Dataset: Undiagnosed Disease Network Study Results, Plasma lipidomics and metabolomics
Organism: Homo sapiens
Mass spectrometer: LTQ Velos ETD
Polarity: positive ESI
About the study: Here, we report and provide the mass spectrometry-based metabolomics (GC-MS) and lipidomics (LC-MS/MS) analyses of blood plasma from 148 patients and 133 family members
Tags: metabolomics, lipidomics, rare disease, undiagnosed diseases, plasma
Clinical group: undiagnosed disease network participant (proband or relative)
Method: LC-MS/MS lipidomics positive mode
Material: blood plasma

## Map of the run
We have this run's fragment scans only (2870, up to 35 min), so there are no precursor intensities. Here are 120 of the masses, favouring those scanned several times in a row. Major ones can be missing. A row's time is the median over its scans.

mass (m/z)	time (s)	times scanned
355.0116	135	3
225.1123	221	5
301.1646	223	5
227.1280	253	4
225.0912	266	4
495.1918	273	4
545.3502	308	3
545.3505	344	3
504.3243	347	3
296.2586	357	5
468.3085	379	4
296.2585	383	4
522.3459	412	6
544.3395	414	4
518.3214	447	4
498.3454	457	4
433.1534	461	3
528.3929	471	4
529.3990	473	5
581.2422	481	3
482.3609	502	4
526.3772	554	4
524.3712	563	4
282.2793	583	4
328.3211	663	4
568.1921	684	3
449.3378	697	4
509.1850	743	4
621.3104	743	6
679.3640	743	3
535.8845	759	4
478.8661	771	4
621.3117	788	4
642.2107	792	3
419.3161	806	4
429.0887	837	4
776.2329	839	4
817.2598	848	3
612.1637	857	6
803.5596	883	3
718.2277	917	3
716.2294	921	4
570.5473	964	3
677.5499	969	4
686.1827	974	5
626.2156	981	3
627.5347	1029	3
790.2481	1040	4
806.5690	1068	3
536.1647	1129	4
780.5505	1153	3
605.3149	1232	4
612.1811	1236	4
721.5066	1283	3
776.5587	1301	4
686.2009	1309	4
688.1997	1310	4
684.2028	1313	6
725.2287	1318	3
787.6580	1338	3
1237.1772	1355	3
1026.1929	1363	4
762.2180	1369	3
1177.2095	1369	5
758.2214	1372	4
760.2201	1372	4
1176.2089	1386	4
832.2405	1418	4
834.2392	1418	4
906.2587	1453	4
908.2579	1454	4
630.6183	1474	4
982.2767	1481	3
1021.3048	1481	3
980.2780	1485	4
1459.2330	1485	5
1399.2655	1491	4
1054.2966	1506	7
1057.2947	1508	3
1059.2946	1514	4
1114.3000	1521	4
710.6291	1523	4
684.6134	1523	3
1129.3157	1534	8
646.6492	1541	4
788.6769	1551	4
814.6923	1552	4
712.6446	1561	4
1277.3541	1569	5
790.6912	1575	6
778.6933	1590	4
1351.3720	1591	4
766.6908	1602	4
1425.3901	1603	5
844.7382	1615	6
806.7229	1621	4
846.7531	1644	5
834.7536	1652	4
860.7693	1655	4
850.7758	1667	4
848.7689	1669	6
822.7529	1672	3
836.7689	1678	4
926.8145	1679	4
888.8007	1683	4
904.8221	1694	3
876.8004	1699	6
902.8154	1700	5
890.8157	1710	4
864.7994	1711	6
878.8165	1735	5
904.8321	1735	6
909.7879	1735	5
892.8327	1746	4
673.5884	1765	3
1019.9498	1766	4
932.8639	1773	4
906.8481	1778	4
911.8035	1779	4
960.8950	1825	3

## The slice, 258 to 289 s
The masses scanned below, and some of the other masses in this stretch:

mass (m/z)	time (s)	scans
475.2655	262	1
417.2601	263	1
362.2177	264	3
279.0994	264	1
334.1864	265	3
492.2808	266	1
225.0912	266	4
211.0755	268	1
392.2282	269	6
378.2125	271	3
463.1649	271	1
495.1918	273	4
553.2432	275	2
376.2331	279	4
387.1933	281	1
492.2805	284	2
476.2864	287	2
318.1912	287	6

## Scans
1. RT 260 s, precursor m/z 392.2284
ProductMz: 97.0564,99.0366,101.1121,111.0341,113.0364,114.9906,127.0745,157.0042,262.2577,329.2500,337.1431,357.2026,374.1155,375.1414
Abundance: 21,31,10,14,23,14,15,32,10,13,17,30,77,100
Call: Ion formula probably C18H34NO8+. A better scan would help confirm this. Some main peaks are unassigned, so the spectrum may be mixed.

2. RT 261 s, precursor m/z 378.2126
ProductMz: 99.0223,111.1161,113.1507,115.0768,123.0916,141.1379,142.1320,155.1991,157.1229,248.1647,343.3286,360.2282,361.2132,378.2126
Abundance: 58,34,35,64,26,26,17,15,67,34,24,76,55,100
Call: Ion formula probably C17H32NO8+. A better scan would help confirm this.

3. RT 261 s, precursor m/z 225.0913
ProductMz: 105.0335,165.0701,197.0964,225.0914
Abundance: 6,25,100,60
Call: [M+H-H2O]+ of C15H14O3; best candidate, uncertain: methyl 2-hydroxy-2,2-diphenylacetate, COC(=O)C(O)(c1ccccc1)c1ccccc1.
Peaks:
105.0335: C7H5O+
165.0701: C13H9+
197.0964: C14H13O+
225.0914: C15H13O2+ (precursor)
Ranked candidates for C15H14O3 [M+H-H2O]+:
methyl 2-hydroxy-2,2-diphenylacetate, COC(=O)C(O)(c1ccccc1)c1ccccc1 (0.69)
other (0.31)

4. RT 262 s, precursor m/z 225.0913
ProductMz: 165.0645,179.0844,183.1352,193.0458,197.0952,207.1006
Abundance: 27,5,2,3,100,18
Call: [M+H-H2O]+ of C15H14O3; best candidate, uncertain: methyl 2-hydroxy-2,2-diphenylacetate, COC(=O)C(O)(c1ccccc1)c1ccccc1. A better scan would help confirm this.
Peaks:
197.0952: C14H13O+
Ranked candidates for C15H14O3 [M+H-H2O]+:
methyl 2-hydroxy-2,2-diphenylacetate, COC(=O)C(O)(c1ccccc1)c1ccccc1 (0.63)
other (0.37)

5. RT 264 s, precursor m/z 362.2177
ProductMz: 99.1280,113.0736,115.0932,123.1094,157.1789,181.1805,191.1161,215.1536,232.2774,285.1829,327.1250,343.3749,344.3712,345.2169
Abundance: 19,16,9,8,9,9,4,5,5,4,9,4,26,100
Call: Ion formula probably C17H32NO7+. A better scan would help confirm this.

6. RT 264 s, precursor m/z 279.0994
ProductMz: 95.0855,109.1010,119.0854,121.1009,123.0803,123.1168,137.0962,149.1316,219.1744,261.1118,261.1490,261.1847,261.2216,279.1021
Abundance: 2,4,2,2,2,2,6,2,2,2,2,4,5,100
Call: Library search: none. No formula scored well. By mass alone: 137.0962 C9H13O+, 123.1168 C9H15+, 123.0803 C8H11O+, 121.1009 C9H13+, 119.0854 C9H11+, 109.1010 C8H13+, 95.0855 C7H11+.

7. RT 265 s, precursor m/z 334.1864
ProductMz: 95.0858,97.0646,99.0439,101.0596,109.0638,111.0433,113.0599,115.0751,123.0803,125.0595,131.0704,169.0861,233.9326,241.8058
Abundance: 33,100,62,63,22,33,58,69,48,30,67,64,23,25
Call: C15H28NO7+; most likely C15H24O7 as [M+NH4]+. No structure assigned. A better scan would help confirm this.
Peaks:
95.0858: C7H11+
97.0646: C6H9O+
99.0439: C5H7O2+
101.0596: C5H9O2+
109.0638: C7H9O+
111.0433: C6H7O2+
113.0599: C6H9O2+
115.0751: C6H11O2+
123.0803: C8H11O+
125.0595: C7H9O2+
131.0704: C6H11O3+
169.0861: C9H13O3+

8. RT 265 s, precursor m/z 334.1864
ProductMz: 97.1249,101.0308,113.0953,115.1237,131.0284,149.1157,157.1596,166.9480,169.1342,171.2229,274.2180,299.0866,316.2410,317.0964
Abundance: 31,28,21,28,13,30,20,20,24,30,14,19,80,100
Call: Ion formula probably C15H28NO7+. A better scan would help confirm this.

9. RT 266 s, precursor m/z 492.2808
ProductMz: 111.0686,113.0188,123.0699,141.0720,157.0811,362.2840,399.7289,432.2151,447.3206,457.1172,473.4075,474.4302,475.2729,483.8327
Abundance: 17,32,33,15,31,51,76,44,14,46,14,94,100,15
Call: Ion formula probably C23H42NO10+. A better scan would help confirm this.

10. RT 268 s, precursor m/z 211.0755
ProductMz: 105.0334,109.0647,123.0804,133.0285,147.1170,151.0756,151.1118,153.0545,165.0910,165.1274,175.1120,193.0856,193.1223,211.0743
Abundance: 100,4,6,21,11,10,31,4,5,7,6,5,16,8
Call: C14H11O2+; most likely C14H10O2 as [M+H]+. No structure assigned.
Peaks:
105.0334: C7H5O+
133.0285: C8H5O2+
211.0743: C14H11O2+ (precursor)
Ranked candidates for C14H10O2 [M+H]+:
Benzil, O=C(C(=O)c1ccccc1)c1ccccc1 (0.36)
9,10-Dihydroxyanthracene, Oc1c2ccccc2c(O)c2ccccc12 (0.06)
other (0.58)

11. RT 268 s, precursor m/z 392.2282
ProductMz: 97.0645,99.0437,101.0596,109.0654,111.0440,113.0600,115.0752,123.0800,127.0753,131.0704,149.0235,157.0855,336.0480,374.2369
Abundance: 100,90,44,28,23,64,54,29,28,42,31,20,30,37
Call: Ion formula probably C18H34NO8+.
Peaks:
97.0645: C6H9O+
99.0437: C5H7O2+
101.0596: C5H9O2+
109.0654: C7H9O+
111.0440: C6H7O2+
113.0600: C6H9O2+
115.0752: C6H11O2+
123.0800: C8H11O+
127.0753: C7H11O2+
131.0704: C6H11O3+
149.0235: C8H5O3+
157.0855: C8H13O3+

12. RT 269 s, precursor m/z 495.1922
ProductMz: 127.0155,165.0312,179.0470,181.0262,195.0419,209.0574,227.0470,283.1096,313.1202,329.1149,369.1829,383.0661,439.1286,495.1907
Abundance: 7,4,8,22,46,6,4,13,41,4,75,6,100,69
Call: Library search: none. Formula candidates: C21H37O9P2+, score 0.08. Precursor loses C4H8 to 439.1286.

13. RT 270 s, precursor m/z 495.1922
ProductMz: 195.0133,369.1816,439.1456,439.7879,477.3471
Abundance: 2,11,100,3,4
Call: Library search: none. Formula candidates: C25H32N2NaO5S+, score 0.18.

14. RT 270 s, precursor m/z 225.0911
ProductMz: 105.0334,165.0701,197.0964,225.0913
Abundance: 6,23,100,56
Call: [M+H-H2O]+ of C15H14O3; best candidate, uncertain: methyl 2-hydroxy-2,2-diphenylacetate, COC(=O)C(O)(c1ccccc1)c1ccccc1.
Peaks:
105.0334: C7H5O+
165.0701: C13H9+
197.0964: C14H13O+
225.0913: C15H13O2+ (precursor)
Ranked candidates for C15H14O3 [M+H-H2O]+:
methyl 2-hydroxy-2,2-diphenylacetate, COC(=O)C(O)(c1ccccc1)c1ccccc1 (0.69)
other (0.31)

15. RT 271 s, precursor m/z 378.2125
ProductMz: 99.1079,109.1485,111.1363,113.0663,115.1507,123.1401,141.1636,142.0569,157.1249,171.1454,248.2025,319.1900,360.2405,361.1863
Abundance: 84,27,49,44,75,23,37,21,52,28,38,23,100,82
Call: Ion formula probably C17H32NO8+. A better scan would help confirm this. Some main peaks are unassigned, so the spectrum may be mixed.

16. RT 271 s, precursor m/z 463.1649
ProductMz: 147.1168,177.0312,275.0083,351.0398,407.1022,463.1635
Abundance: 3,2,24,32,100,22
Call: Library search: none. Formula candidates: C20H33O8P2+, score 0.15. Precursor loses C4H8 to 407.1022.

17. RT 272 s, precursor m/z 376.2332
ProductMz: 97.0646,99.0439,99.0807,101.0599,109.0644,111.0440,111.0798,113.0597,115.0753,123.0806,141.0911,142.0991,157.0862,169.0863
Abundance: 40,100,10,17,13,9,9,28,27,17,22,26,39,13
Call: C18H34NO7+; most likely C18H30O7 as [M+NH4]+. No structure assigned. A better scan would help confirm this.
Peaks:
97.0646: C6H9O+
99.0439: C5H7O2+
99.0807: C6H11O+
101.0599: C5H9O2+
109.0644: C7H9O+
111.0440: C6H7O2+
111.0798: C7H11O+
113.0597: C6H9O2+
115.0753: C6H11O2+
123.0806: C8H11O+
141.0911: C8H13O2+
157.0862: C8H13O3+
169.0863: C9H13O3+

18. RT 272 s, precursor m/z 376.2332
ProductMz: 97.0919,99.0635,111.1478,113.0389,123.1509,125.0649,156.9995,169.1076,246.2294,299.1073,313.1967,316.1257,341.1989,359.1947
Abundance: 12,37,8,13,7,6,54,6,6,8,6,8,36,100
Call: Ion formula probably C18H34NO7+. A better scan would help confirm this.

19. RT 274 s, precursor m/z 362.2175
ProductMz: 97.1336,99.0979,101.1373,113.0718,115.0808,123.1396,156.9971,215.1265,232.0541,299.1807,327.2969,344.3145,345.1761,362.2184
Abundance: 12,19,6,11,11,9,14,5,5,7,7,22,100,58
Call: Ion formula probably C17H32NO7+. A better scan would help confirm this.

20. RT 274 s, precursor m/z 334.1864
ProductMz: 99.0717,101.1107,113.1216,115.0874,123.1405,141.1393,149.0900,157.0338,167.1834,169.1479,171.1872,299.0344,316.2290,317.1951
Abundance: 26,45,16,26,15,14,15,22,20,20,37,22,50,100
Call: Ion formula probably C15H28NO7+. A better scan would help confirm this.

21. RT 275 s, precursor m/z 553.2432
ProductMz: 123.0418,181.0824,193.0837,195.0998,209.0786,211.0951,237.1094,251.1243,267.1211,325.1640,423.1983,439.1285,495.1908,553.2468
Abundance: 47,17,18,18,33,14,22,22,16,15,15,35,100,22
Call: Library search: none. No formula scored well.

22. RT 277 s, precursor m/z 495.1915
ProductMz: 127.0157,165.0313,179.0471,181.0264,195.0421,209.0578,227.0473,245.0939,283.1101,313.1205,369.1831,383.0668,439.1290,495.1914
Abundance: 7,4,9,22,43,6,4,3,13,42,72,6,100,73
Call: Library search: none. Formula candidates: C21H37O9P2+, score 0.24. Precursor loses C4H8 to 439.1290.

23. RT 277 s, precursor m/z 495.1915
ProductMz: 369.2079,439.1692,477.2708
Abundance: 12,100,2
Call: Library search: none. Formula candidates: C25H32N2NaO5S+, score 0.13.

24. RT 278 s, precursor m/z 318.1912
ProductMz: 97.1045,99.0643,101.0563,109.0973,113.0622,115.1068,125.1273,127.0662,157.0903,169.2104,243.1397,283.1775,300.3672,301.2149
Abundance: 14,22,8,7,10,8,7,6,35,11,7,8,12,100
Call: Composition C15H28NO6+; not identified further. A better scan would help confirm this. Some main peaks are unassigned, so the spectrum may be mixed.

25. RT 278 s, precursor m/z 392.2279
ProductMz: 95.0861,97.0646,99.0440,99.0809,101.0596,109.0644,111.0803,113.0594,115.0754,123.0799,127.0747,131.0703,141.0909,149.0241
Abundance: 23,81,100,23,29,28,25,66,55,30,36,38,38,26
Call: Ion formula probably C18H34NO8+.
Peaks:
95.0861: C7H11+
97.0646: C6H9O+
99.0440: C5H7O2+
99.0809: C6H11O+
101.0596: C5H9O2+
109.0644: C7H9O+
111.0803: C7H11O+
113.0594: C6H9O2+
115.0754: C6H11O2+
123.0799: C8H11O+
127.0747: C7H11O2+
131.0703: C6H11O3+
141.0909: C8H13O2+
149.0241: C8H5O3+

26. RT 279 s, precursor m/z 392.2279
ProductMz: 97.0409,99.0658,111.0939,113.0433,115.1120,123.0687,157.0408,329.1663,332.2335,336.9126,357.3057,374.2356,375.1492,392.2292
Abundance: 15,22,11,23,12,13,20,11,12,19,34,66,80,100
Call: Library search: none. No formula scored well. By mass alone: 115.1120 C7H15O+, 99.0658 C3H7N4+.

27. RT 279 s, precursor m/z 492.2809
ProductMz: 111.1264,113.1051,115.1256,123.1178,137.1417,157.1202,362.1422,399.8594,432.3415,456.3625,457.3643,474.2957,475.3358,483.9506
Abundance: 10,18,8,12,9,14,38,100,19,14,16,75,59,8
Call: Ion formula probably C23H42NO10+. A better scan would help confirm this.

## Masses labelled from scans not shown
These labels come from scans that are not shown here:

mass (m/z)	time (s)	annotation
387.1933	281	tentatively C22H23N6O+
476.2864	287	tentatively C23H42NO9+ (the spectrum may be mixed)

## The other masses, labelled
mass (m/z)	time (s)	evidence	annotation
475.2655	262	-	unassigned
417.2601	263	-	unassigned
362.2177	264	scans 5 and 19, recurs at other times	tentatively C17H32NO7+ (perhaps background, or a peak's tail)
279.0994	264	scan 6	unassigned
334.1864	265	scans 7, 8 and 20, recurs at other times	probably C15H24O7 [M+NH4]+ (perhaps background, or a peak's tail)
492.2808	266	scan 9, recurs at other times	tentatively C23H42NO10+ (perhaps background, or a peak's tail)
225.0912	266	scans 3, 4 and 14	tentatively methyl 2-hydroxy-2,2-diphenylacetate, C15H14O3 [M+H-H2O]+
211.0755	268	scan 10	probably C14H10O2 [M+H]+
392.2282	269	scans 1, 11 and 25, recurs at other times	tentatively C18H34NO8+ (the spectrum may be mixed) (perhaps background, or a peak's tail)
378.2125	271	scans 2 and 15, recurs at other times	tentatively C17H32NO8+ (perhaps background, or a peak's tail)
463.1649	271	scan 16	unassigned
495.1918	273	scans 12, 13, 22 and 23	unassigned
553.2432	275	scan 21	unassigned
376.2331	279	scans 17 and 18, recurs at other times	probably C18H30O7 [M+NH4]+ (perhaps background, or a peak's tail)
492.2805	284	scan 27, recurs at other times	tentatively C23H42NO10+ (perhaps background, or a peak's tail)
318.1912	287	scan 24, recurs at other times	probably C15H28NO6+ (the spectrum may be mixed) (perhaps background, or a peak's tail)